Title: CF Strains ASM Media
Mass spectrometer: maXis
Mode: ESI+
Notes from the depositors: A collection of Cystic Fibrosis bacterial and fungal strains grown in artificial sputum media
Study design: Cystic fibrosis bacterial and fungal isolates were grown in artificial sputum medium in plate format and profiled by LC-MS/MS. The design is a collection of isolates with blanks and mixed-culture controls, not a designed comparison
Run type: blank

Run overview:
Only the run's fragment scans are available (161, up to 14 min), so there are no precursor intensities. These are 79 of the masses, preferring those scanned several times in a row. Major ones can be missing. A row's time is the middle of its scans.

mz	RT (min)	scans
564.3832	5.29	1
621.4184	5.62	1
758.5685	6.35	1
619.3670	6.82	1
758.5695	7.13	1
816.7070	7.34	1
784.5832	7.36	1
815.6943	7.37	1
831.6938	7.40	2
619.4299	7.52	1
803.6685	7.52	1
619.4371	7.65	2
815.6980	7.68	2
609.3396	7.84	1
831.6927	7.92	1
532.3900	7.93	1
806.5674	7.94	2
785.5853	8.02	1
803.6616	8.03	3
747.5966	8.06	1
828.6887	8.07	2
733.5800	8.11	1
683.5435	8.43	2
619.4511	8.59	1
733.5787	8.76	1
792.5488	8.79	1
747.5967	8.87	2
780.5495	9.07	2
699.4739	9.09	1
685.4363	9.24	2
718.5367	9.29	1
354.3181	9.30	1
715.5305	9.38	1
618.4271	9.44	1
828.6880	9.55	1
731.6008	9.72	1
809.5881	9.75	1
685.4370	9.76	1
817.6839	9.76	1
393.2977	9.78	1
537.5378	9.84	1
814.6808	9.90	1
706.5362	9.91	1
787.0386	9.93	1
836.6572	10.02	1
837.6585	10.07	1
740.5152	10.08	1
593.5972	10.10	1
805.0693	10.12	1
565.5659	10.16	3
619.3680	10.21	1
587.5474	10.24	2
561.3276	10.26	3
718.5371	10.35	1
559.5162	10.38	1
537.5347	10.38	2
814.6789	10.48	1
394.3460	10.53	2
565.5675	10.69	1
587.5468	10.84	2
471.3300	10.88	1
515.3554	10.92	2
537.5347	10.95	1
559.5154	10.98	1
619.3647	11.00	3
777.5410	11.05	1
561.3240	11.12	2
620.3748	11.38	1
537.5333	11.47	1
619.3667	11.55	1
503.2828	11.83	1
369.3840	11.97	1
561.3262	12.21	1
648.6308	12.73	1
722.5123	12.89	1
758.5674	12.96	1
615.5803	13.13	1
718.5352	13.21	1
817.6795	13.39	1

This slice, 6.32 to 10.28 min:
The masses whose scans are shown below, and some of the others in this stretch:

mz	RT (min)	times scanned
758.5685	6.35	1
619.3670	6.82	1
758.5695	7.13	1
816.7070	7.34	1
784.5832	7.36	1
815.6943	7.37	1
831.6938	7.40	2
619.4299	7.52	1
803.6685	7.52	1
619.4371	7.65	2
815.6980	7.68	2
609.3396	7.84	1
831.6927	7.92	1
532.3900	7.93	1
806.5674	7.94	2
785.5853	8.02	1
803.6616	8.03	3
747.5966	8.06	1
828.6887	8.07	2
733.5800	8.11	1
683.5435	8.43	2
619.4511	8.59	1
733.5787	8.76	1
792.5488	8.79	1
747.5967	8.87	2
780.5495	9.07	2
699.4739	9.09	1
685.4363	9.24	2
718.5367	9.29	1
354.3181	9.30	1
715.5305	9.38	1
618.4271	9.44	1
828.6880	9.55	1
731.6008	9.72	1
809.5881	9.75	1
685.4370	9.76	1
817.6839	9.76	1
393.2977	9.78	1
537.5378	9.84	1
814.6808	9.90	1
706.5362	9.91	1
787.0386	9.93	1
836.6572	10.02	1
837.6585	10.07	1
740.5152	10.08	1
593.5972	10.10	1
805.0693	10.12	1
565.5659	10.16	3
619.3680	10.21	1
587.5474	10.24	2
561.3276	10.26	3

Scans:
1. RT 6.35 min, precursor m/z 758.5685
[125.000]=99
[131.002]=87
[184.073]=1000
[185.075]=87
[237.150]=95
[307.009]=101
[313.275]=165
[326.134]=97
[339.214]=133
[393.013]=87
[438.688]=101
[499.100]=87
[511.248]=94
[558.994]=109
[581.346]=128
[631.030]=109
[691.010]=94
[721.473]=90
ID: [M+H]+ of PC 34:2, C42H80NO8P (rule-based lipid annotation).
Peaks:
125.000 C2H6O4P+
237.150 C14H21O3+
313.275 C19H37O3+
326.134 C12H25NO7P+
339.214 C19H31O5+

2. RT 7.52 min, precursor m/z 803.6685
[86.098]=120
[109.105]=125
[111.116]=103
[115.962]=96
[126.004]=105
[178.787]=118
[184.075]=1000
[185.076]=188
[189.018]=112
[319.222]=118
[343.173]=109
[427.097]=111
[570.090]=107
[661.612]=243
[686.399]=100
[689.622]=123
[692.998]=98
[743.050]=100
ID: Tentative composition C45H92N2O7P+. A better scan would help confirm this.
Peaks:
86.098 C5H12N+
111.116 C8H15+

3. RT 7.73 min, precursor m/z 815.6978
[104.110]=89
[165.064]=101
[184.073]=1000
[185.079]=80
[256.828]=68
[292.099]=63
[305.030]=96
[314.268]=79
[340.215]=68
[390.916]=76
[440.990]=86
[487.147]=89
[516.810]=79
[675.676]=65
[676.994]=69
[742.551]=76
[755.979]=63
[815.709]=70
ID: SM 42:1;O2, C47H95N2O6P, [M+H]+; sphingomyelin by its class-specific fragments.
Peaks:
314.268 C18H36NO3+
675.676 C44H87N2O2+
815.709 C47H96N2O6P+ (precursor)

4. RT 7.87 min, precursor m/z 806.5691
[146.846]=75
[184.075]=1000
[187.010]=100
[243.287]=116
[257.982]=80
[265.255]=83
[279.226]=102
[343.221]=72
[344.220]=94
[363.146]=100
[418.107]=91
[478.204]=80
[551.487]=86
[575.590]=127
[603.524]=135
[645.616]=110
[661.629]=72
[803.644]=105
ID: phosphatidylcholine; PC 38:6; C46H80NO8P; [M+H]+.
Peaks:
645.616 C43H81O3+

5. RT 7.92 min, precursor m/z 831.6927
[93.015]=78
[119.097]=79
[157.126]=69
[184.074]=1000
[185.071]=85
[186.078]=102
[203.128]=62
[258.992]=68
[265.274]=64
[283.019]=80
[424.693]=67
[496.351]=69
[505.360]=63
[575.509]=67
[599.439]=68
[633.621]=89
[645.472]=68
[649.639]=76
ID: Tentative composition C47H96N2O7P+. A better scan would help confirm this.
Peaks:
203.128 C10H19O4+

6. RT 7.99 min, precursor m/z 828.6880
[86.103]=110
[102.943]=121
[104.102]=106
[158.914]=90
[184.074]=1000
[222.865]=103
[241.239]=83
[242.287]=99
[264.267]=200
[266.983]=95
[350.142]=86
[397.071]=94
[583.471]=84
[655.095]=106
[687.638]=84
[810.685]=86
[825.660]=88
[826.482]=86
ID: Lipid: PC O-40:2 (C48H94NO7P, [M+H]+).
Peaks:
264.267 C18H34N+
583.471 C31H68O7P+
687.638 C42H88O4P+

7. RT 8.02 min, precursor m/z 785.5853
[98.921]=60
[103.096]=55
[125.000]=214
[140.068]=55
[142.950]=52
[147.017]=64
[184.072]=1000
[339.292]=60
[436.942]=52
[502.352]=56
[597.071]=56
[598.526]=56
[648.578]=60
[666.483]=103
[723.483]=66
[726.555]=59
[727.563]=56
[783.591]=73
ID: Tentative composition C43H82N2O8P+.
Peaks:
125.000 C2H6O4P+
502.352 C23H53NO8P+
666.483 C38H69NO6P+
727.563 C42H80O7P+ (loss of CH2N2O)

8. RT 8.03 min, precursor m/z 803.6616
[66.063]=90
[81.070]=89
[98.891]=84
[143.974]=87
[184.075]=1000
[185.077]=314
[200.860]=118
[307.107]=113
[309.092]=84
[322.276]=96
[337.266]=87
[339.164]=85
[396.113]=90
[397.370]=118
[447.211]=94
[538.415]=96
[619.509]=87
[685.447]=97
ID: Tentatively the lipid SM 40:0;O4 (C45H93N2O8P, [M+H-H2O]+).
Peaks:
81.070 C6H9+
322.276 C20H36NO2+
619.509 C35H72O6P+

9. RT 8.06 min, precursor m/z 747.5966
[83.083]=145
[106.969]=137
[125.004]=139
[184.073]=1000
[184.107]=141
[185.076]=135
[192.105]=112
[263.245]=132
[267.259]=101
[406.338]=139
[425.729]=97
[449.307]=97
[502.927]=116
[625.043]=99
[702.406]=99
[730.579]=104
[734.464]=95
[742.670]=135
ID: Tentative composition C41H84N2O7P+. A better scan would help confirm this.
Peaks:
730.579 C41H81NO7P+ (loss of NH3)

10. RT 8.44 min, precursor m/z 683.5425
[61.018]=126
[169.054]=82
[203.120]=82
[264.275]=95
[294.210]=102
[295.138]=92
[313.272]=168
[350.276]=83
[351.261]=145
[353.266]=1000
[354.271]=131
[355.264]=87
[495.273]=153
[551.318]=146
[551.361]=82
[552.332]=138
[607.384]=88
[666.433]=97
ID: The ion is C38H76NaO8+. A better scan would help confirm this.
Peaks:
295.138 C12H23O8+
313.272 C19H37O3+
353.266 C19H38NaO4+
355.264 C24H35O2+

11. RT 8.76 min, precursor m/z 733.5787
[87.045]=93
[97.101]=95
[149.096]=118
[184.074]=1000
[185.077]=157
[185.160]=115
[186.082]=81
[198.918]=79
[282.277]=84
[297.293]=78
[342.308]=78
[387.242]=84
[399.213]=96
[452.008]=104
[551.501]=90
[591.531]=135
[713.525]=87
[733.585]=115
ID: Tentatively the lipid PC O-32:2 (C40H78NO7P, [M+NH4]+). A better scan would help confirm this.
Peaks:
87.045 C4H7O2+
97.101 C7H13+
149.096 C10H13O+
551.501 C35H67O4+
733.585 C40H82N2O7P+ (precursor)

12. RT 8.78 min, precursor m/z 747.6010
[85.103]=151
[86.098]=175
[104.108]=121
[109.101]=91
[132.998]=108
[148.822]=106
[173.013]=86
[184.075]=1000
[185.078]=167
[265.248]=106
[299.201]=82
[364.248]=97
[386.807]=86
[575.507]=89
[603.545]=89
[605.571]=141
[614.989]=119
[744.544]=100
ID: Tentative composition C41H84N2O7P+.
Peaks:
85.103 C6H13+
104.108 C5H14NO+
109.101 C8H13+
299.201 C20H27O2+
364.248 C21H34NO4+
605.571 C35H78N2O3P+

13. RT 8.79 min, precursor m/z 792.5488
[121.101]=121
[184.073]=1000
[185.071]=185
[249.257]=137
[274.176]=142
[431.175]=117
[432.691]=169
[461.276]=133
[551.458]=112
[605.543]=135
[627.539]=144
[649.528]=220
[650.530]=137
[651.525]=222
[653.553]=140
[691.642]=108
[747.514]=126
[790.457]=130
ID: Tentative composition C45H79NO8P+. Class: Glycerophospholipids. A better scan would help confirm this.
Peaks:
121.101 C9H13+
249.257 C18H33+
431.175 C27H28O3P+
551.458 C34H64O3P+
627.539 C41H71O4+
650.530 C39H73NO4P+
653.553 C43H73O4+

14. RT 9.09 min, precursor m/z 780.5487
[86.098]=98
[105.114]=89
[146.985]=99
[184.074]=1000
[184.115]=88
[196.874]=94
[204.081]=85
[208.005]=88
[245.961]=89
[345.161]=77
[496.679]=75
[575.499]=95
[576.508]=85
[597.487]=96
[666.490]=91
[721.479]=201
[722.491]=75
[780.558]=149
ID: Tentatively the lipid PC 36:5 (C44H78NO8P, [M+H]+).
Peaks:
146.985 C4H4O4P+
204.081 C15H10N+
345.161 C20H26O3P+
576.508 C33H71NO4P+
721.479 C41H70O8P+ (loss of C3H9N)
780.558 C44H79NO8P+ (precursor)

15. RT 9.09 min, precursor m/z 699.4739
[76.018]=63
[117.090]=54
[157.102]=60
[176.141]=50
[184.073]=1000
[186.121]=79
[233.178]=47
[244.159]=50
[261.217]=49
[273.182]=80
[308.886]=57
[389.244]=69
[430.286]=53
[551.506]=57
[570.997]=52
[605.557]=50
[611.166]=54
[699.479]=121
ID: Tentative composition C37H68N2O8P+.
Peaks:
157.102 C12H13+
261.217 C13H29N2O3+
273.182 C13H25N2O4+

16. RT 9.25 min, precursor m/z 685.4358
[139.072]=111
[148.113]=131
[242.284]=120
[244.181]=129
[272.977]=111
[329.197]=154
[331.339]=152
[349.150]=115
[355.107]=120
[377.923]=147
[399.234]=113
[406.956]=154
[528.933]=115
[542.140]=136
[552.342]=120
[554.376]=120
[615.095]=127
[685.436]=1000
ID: Tentative composition C42H63NaO4P+. This ion alone may not settle the call.

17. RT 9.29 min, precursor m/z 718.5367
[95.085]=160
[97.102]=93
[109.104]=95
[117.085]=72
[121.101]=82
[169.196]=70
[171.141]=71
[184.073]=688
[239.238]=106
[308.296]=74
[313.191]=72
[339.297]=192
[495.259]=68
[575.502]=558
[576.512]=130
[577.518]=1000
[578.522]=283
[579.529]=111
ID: The ion is C39H77NO8P+.
Peaks:
95.085 C7H11+
97.102 C7H13+
121.101 C9H13+
169.196 C12H25+
239.238 C16H31O+
308.296 C20H38NO+
313.191 C17H30O3P+
575.502 C37H67O4+
576.512 C33H71NO4P+
577.518 C37H69O4+

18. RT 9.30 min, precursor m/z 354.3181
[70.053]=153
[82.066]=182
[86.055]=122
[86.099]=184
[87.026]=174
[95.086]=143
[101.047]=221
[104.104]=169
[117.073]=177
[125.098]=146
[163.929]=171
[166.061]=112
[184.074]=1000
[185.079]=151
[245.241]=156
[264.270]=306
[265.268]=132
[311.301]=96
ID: Low-mass fragments fit 95.086 C7H11+, 82.066 C5H8N+.

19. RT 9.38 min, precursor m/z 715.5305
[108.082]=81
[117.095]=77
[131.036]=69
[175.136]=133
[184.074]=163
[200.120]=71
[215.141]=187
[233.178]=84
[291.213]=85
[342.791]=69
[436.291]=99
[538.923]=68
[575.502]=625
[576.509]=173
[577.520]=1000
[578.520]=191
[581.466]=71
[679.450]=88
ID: Tentative composition C40H76O8P+.
Candidates for C40H75O8P [M+H]+, with the chance of each:
CCCCCCC=CCCCCCCCCCC(=O)OC(COC(=O)CCCCCCCC=CCCCCCC)COP(=O)(O)OCCC: 0.35
CCCCCC=CCC=CCCCCCCCC(=O)OC(COC(=O)CCCCCCCCCCCCCCC)COP(=O)(O)OCCC: 0.13
none of these: 0.52
Peaks:
215.141 C15H19O+
291.213 C22H27+
575.502 C37H67O4+
577.520 C37H69O4+
581.466 C35H66O4P+

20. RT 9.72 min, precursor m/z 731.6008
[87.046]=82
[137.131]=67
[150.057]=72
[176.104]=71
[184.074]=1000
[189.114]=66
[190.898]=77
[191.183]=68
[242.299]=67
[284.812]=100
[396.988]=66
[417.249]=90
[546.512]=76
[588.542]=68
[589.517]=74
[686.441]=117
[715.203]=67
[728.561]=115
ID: The ion is C41H84N2O6P+. A better scan would help confirm this.

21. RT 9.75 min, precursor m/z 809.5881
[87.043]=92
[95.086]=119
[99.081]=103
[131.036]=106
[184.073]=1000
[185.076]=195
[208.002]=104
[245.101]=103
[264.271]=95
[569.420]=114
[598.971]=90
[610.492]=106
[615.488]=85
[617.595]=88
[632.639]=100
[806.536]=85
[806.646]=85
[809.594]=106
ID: Tentative composition C45H82N2O8P+.
Peaks:
95.086 C7H11+
99.081 C6H11O+
632.639 C42H82NO2+

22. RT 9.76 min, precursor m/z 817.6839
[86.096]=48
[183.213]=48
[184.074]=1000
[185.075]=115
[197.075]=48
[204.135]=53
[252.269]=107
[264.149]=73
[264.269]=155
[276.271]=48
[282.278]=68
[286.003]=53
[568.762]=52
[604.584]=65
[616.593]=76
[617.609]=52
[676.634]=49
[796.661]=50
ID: Tentative composition C46H94N2O7P+. A better scan would help confirm this.
Peaks:
86.096 C5H12N+
252.269 C17H34N+
264.269 C18H34N+
276.271 C19H34N+
282.278 C18H36NO+
676.634 C40H87NO4P+

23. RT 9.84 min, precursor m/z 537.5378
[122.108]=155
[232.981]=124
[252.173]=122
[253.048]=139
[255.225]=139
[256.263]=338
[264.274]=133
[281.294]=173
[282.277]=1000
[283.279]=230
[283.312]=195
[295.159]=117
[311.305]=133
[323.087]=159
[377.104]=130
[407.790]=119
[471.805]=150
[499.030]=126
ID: Tentative composition C34H69N2O2+. A better scan would help confirm this. Much of the strong signal is not assigned to this ion.

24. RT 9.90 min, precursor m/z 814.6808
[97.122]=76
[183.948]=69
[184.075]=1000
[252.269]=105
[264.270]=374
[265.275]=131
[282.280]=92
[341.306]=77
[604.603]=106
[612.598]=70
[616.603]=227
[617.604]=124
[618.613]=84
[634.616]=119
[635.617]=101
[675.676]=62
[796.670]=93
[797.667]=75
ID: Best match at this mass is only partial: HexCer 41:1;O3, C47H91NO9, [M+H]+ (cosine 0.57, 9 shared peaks). Neutral losses: C6H12O6 to 634.616.

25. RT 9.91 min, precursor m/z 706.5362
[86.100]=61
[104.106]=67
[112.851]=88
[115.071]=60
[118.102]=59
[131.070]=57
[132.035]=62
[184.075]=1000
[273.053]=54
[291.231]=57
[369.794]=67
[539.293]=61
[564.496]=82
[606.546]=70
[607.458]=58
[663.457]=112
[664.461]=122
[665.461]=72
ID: PC 30:0, C38H76NO8P, [M+H]+; phosphatidylcholine by its class-specific fragments.
Peaks:
104.106 C5H14NO+
131.070 C6H11O3+
291.231 C19H31O2+
564.496 C35H66NO4+
606.546 C38H72NO4+

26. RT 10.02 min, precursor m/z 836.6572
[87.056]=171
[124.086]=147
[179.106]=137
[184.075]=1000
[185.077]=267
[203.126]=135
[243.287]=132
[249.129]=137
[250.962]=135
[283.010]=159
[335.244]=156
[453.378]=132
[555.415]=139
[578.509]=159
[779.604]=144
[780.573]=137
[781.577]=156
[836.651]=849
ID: Precursor ion composition C49H91NO7P+; no structure assigned.
Peaks:
179.106 C11H15O2+
249.129 C18H17O+
555.415 C32H60O5P+
836.651 C49H91NO7P+ (precursor)

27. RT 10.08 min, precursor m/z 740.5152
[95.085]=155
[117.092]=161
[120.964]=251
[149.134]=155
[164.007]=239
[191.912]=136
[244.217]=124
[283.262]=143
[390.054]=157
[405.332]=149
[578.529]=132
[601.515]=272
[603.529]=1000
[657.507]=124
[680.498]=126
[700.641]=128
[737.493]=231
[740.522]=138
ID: Tentative composition C39H76NNaO8P+. A better scan would help confirm this.
Peaks:
95.085 C7H11+
117.092 C6H13O2+
149.134 C11H17+
283.262 C18H35O2+
601.515 C37H70NaO4+
680.498 C37H72NNaO6P+ (loss of C2H4O2)
740.522 C39H76NNaO8P+ (precursor)

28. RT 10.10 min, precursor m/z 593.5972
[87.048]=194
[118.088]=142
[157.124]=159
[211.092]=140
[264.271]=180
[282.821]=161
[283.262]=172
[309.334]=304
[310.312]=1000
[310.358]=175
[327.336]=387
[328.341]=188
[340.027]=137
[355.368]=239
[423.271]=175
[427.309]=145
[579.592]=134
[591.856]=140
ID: Tentative composition C38H77N2O2+. Much of the strong signal is not assigned to this ion.

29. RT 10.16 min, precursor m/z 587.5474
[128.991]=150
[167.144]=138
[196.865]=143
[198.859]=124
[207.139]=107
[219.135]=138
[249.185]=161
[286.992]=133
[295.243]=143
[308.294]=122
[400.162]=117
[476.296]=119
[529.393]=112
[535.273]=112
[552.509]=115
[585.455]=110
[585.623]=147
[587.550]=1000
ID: The ion is C36H72N2NaO2+. This ion alone may not settle the call.

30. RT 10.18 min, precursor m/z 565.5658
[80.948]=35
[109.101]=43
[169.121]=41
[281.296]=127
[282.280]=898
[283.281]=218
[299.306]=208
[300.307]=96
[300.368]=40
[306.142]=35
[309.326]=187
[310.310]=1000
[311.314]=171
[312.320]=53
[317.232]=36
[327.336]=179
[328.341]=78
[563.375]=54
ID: Likely N-[2-(hexadecanoylamino)ethyl]octadecanamide, CCCCCCCCCCCCCCCCCC(=O)NCCNC(=O)CCCCCCCCCCCCCCC or a close isomer (C36H72N2O2, [M+H]+).
Peaks:
109.101 C8H13+
281.296 C18H37N2+
282.280 C18H36NO+
299.306 C18H39N2O+
309.326 C20H41N2+
310.310 C20H40NO+
327.336 C20H43N2O+

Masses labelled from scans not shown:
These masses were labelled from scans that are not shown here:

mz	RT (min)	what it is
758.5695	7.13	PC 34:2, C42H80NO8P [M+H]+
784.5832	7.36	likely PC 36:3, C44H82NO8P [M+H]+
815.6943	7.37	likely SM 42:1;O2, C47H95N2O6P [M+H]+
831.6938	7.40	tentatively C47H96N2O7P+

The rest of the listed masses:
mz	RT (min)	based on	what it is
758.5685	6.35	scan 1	PC 34:2, C42H80NO8P [M+H]+
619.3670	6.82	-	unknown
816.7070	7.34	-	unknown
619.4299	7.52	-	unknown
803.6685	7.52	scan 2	tentatively C45H92N2O7P+
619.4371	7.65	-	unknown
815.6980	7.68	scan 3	SM 42:1;O2, C47H95N2O6P [M+H]+
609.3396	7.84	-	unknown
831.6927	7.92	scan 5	tentatively C47H96N2O7P+
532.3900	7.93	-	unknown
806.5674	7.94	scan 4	PC 38:6, C46H80NO8P [M+H]+
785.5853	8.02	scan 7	tentatively C43H82N2O8P+
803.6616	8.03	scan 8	tentatively SM 40:0;O4, C45H93N2O8P [M+H-H2O]+
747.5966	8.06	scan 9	tentatively C41H84N2O7P+
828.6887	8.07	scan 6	PC O-40:2, C48H94NO7P [M+H]+
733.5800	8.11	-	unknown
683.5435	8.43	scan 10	probably C38H76NaO8+
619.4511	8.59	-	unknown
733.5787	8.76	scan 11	tentatively PC O-32:2, C40H78NO7P [M+NH4]+
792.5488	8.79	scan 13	tentatively C45H79NO8P+
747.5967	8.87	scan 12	tentatively C41H84N2O7P+
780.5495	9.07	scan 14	tentatively PC 36:5, C44H78NO8P [M+H]+
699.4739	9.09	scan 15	tentatively C37H68N2O8P+
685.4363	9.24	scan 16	tentatively C42H63NaO4P+
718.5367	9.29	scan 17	C39H77NO8P+
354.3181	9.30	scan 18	unknown
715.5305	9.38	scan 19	tentatively C40H76O8P+
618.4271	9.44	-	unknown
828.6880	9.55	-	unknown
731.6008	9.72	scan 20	probably C41H84N2O6P+
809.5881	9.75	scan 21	tentatively C45H82N2O8P+
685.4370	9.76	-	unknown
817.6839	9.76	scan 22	tentatively C46H94N2O7P+
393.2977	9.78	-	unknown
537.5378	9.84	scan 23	tentatively C34H69N2O2+ (the spectrum may be mixed)
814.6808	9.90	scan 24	unknown
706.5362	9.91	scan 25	PC 30:0, C38H76NO8P [M+H]+
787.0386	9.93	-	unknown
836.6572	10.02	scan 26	C49H91NO7P+
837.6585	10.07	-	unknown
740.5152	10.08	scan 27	tentatively C39H76NNaO8P+
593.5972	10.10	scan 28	tentatively C38H77N2O2+ (the spectrum may be mixed)
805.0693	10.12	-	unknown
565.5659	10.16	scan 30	likely N-[2-(hexadecanoylamino)ethyl]octadecanamide or an isomer, C36H72N2O2 [M+H]+, usually a lab contaminant
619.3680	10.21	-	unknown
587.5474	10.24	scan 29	probably C36H72N2NaO2+
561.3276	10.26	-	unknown